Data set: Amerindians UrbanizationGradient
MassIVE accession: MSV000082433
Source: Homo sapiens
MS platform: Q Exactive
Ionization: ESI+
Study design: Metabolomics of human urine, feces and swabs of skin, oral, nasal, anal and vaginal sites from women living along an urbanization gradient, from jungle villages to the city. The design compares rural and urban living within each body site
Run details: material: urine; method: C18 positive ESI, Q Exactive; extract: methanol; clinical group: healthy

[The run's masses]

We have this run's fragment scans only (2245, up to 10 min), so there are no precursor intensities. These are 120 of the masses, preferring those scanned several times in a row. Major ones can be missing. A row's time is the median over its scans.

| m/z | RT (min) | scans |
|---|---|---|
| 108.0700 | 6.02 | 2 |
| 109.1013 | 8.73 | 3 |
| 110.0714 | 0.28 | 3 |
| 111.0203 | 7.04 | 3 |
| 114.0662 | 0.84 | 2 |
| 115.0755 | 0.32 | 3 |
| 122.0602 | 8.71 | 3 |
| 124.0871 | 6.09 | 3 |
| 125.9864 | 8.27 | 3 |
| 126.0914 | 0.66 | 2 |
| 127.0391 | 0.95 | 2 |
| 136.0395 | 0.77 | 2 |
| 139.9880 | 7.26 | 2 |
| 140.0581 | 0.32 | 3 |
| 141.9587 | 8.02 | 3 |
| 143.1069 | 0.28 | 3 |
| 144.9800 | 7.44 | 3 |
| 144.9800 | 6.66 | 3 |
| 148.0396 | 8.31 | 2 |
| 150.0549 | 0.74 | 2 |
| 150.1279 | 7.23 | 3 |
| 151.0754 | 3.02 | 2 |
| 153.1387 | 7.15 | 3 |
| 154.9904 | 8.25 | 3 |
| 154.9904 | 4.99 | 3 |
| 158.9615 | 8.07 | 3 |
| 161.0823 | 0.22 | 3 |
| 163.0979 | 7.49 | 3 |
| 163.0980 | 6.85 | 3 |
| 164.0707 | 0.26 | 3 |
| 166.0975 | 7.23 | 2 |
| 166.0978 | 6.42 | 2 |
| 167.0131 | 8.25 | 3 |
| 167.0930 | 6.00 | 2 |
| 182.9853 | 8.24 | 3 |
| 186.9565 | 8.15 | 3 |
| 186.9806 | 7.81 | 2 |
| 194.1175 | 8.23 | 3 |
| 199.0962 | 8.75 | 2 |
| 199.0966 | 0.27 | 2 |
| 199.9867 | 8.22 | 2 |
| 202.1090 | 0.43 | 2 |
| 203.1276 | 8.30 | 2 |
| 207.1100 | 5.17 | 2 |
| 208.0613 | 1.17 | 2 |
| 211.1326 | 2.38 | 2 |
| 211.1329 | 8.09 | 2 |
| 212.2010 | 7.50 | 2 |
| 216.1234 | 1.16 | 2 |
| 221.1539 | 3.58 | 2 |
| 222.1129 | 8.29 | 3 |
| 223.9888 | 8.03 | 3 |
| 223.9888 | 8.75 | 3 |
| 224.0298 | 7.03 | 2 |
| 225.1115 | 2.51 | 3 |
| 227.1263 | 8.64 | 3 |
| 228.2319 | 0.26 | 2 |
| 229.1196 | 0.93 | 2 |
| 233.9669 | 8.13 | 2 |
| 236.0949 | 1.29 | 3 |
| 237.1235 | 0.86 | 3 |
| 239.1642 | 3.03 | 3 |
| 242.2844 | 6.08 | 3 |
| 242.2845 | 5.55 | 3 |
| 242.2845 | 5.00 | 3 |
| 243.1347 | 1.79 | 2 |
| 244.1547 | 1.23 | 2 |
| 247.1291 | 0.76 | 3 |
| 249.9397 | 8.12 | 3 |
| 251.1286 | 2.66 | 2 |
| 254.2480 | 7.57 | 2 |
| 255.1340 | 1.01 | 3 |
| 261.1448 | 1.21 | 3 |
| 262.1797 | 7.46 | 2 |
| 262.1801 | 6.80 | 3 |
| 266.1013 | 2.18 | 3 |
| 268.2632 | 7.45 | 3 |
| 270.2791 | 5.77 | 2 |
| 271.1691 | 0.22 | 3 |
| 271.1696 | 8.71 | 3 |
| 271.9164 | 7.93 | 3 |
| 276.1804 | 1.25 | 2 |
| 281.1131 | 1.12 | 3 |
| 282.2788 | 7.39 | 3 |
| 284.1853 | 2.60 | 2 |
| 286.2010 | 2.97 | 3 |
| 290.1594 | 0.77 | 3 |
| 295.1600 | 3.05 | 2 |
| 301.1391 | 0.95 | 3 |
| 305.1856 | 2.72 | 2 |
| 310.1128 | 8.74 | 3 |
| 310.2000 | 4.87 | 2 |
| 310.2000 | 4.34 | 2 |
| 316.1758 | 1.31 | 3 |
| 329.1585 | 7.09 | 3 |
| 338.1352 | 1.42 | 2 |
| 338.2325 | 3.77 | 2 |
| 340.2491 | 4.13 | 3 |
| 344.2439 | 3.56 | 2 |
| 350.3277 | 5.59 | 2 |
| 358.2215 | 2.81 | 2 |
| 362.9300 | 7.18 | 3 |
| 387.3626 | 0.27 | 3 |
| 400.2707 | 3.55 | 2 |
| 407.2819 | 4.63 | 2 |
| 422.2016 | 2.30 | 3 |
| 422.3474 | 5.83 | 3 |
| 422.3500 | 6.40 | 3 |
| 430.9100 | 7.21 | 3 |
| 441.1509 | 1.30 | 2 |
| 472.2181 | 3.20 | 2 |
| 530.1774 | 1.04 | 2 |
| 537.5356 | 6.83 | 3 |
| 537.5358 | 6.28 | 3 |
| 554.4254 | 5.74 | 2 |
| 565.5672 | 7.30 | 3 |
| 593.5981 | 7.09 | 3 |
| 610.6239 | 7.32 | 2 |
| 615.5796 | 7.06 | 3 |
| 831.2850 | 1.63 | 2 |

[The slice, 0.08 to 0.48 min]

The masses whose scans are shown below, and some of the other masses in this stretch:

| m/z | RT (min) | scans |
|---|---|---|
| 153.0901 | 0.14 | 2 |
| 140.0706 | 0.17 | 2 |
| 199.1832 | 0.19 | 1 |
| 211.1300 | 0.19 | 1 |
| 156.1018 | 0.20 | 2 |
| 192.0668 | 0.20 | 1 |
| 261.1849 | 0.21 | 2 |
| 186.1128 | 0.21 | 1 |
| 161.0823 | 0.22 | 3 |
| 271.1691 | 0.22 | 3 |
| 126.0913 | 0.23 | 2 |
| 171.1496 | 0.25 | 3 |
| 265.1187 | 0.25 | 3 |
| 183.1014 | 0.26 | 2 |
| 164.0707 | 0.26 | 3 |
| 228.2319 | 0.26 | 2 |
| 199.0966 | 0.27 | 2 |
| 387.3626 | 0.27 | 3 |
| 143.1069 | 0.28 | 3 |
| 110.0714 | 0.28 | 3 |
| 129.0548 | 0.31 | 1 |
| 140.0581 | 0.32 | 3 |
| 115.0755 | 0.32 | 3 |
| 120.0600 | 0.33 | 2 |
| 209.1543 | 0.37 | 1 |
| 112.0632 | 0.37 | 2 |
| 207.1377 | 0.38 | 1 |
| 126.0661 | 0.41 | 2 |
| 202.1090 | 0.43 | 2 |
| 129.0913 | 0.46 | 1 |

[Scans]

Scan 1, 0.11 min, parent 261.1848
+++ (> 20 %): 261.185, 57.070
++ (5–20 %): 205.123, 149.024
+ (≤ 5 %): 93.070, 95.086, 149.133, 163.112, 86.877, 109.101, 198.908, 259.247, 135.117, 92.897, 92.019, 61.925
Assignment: Fragments: 205.123 C13H17O2+, 163.112 C11H15O+, 149.133 C11H17+, 95.086 C7H11+, 93.070 C7H9+, 57.070 C4H9+. The ion is C17H25O2+.
Ranked candidates for C17H24O2 [M+H]+: 1-(3,5-ditert-butyl-4-hydroxyphenyl)prop-2-en-1-one, C=CC(=O)c1cc(C(C)(C)C)c(O)c(C(C)(C)C)c1: 8%; 6,8-ditert-butyl-3,4-dihydrochromen-2-one, CC(C)(C)c1cc2c(c(C(C)(C)C)c1)OC(=O)CC2: 3%; CC(=O)c1cc(C(C)(C)C)c(C=O)c(C(C)(C)C)c1 (in silico): 3%; something else: 86%

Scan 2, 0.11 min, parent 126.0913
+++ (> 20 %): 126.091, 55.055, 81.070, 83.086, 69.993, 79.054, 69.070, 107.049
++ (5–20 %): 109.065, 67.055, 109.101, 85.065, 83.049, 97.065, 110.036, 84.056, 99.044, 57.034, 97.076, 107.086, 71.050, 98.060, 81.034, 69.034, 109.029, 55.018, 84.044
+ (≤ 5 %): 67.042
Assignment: The ion is C7H12NO+.
Ranked candidates for C7H11NO [M+H]+: cyclohexyl isocyanate, O=C=NC1CCCCC1: 14%; 5-ethenyl-5-methylpyrrolidin-2-one, C=CC1(C)CCC(=O)N1: 5%; something else: 81%

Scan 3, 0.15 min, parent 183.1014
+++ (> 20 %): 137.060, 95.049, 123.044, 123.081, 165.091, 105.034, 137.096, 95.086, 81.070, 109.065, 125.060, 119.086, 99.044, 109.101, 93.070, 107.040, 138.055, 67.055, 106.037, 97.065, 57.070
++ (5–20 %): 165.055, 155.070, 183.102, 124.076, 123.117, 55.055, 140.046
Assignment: Fragment formulas: 165.091 C10H13O2+, 137.060 C8H9O2+, 123.081 C8H11O+, 123.044 C7H7O2+, 105.034 C7H5O+, 95.049 C6H7O+. The ion is C10H15O3+.

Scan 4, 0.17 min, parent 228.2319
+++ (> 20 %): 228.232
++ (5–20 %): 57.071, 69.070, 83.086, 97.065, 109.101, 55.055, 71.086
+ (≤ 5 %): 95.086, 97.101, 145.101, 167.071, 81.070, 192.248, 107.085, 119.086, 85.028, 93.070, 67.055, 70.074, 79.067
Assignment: The ion is C14H30NO+.

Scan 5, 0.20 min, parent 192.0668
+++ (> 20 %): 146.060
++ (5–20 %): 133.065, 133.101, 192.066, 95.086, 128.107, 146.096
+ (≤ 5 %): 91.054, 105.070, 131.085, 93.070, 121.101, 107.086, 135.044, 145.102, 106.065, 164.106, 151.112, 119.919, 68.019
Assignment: Peaks explained: 146.060 C9H8NO+, 133.065 C9H9O+. Likely formula C10H9NO3 ([M+H]+, ion C10H10NO3+).
Ranked candidates for C10H9NO3 [M+H]+: 5-hydroxyindole-3-acetic acid, O=C(O)Cc1c[nH]c2ccc(O)cc12: 11%; (2-oxo-2,3-dihydro-1H-indol-3-yl)acetic acid, O=C(O)CC1C(O)=Nc2ccccc21: 4%; something else: 85%

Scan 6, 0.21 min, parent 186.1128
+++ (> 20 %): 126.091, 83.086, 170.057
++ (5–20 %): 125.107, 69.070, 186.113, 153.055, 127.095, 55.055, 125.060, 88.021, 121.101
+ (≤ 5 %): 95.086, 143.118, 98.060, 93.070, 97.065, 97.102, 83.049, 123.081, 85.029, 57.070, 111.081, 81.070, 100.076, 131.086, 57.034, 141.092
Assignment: The ion is C9H16NO3+.

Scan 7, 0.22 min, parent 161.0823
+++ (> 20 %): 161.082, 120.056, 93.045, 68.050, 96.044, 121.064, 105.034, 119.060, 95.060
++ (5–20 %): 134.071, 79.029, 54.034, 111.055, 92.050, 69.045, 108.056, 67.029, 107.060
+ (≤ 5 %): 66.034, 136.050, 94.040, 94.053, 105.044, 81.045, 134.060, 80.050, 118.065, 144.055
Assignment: Peaks explained: 120.056 C6H6N3+, 119.060 C7H7N2+, 93.045 C5H5N2+, 68.050 C4H6N+. The ion is C8H9N4+.

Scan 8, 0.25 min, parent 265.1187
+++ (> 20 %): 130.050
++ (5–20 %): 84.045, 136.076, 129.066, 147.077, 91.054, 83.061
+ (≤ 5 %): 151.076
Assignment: Phenylacetylglutamine, C13H16N2O4, [M+H]+, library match (level 2). SMILES NC(=O)CCC(NC(=O)Cc1ccccc1)C(=O)O

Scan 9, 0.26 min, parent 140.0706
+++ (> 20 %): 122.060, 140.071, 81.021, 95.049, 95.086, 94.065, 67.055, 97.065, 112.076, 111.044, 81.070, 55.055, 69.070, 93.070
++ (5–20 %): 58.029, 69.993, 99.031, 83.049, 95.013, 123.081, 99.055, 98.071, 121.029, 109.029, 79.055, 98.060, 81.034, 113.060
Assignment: The ion is C7H10NO2+.

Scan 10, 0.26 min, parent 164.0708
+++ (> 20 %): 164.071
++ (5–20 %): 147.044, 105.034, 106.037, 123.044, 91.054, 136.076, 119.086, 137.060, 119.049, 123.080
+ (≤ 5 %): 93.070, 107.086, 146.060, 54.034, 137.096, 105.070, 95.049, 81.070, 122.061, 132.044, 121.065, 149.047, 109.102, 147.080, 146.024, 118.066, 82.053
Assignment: The ion is C9H10NO2+.

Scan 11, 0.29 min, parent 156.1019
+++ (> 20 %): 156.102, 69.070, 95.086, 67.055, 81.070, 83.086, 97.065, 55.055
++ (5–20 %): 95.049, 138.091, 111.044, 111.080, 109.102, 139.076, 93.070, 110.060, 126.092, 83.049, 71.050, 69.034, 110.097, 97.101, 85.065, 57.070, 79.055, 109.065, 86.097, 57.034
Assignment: The ion is C8H14NO2+.

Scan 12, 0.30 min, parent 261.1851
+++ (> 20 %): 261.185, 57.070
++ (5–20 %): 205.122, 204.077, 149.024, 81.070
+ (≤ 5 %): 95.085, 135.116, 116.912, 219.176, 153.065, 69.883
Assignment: Fragment formulas: 205.122 C13H17O2+, 95.085 C7H11+, 81.070 C6H9+, 57.070 C4H9+. The ion is C17H25O2+.
Ranked candidates for C17H24O2 [M+H]+: 1-(3,5-ditert-butyl-4-hydroxyphenyl)prop-2-en-1-one, C=CC(=O)c1cc(C(C)(C)C)c(O)c(C(C)(C)C)c1: 8%; 6,8-ditert-butyl-3,4-dihydrochromen-2-one, CC(C)(C)c1cc2c(c(C(C)(C)C)c1)OC(=O)CC2: 3%; CC(=O)c1cc(C(C)(C)C)c(C=O)c(C(C)(C)C)c1 (in silico): 3%; something else: 86%

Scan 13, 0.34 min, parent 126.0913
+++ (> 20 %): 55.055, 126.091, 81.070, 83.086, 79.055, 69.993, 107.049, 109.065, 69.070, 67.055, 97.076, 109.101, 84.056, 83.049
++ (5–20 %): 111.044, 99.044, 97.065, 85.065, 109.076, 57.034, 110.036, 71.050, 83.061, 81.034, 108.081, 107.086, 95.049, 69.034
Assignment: Fragment formulas: 81.070 C6H9+, 55.055 C4H7+. The ion is C7H12NO+. May be an in-source fragment.

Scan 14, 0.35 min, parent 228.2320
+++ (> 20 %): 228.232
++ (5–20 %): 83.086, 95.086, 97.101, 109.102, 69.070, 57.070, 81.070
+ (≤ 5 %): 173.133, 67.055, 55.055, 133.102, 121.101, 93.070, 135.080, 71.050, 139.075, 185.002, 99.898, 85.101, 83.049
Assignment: The ion is C14H30NO+.

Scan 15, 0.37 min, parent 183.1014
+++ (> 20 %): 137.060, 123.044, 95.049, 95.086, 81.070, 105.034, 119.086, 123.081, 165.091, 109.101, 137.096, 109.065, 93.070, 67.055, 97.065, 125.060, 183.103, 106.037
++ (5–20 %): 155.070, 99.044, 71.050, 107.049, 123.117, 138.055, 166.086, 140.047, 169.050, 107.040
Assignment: Likely formula C10H14O3 ([M+H]+, ion C10H15O3+).
Ranked candidates for C10H14O3 [M+H]+: Ramulosin, CC1CC2CCCC(O)=C2C(=O)O1: 7%; Xylariolide F, Cc1oc(=O)ccc1CCC(C)O: 5%; something else: 88%

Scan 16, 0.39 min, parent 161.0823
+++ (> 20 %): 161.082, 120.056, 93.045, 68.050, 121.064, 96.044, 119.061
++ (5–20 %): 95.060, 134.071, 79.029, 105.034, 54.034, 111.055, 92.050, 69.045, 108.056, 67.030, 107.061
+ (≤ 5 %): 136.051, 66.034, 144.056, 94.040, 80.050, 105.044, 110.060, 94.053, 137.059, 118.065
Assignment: The ion is C8H9N4+.

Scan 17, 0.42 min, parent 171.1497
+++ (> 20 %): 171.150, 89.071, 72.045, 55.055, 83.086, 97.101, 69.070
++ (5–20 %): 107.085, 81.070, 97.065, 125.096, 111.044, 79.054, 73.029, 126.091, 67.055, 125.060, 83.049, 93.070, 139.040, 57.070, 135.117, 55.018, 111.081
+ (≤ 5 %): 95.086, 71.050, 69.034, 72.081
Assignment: Likely formula C9H18N2O ([M+H]+, ion C9H19N2O+).
Ranked candidates for C9H18N2O [M+H]+: 3-Cyclohexyl-1,1-dimethylurea, CN(C)C(=O)NC1CCCCC1: 32%; something else: 68%

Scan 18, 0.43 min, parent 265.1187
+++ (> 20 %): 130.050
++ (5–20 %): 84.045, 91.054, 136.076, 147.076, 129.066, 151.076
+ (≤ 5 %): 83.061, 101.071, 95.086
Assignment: C13H16N2O4, seen as [M+H]+. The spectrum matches Phenylacetylglutamine, NC(=O)CCC(NC(=O)Cc1ccccc1)C(=O)O (MSI level 2).

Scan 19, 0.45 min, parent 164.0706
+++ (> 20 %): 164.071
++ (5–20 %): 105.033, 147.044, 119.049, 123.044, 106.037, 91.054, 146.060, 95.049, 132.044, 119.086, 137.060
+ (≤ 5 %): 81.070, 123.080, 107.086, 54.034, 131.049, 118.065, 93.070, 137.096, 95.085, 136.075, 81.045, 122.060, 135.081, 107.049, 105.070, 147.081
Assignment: The ion is C9H10NO2+.

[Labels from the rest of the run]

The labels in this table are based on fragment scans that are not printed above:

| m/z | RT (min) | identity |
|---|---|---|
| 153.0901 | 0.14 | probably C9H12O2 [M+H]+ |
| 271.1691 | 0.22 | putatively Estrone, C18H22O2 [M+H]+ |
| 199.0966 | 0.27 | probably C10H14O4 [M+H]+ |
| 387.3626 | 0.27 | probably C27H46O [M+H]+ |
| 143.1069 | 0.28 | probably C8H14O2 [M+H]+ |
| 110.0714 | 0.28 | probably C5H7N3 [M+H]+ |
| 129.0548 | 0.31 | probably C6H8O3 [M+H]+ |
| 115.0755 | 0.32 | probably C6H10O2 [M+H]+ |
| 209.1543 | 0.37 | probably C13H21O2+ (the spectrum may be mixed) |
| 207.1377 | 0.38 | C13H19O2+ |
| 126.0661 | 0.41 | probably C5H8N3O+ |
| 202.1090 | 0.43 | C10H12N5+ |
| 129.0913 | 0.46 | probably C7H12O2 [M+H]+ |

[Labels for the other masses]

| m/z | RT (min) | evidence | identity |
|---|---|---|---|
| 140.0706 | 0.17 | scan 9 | C7H10NO2+ |
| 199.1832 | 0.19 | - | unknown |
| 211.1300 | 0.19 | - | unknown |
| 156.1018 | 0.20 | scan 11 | C8H14NO2+ |
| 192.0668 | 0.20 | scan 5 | probably C10H9NO3 [M+H]+ |
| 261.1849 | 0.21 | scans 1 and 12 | C17H25O2+ |
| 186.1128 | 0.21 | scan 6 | C9H16NO3+ |
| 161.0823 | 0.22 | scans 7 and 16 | C8H9N4+ |
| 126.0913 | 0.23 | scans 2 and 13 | C7H12NO+ |
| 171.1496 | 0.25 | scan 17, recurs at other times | probably C9H18N2O [M+H]+ (perhaps background, or a peak's tail) |
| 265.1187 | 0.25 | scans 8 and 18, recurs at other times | putatively Phenylacetylglutamine, C13H16N2O4 [M+H]+ (perhaps background, or a peak's tail) |
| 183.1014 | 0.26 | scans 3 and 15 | probably C10H14O3 [M+H]+ |
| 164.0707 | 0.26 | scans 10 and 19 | C9H10NO2+ |
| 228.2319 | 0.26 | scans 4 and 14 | C14H30NO+ |
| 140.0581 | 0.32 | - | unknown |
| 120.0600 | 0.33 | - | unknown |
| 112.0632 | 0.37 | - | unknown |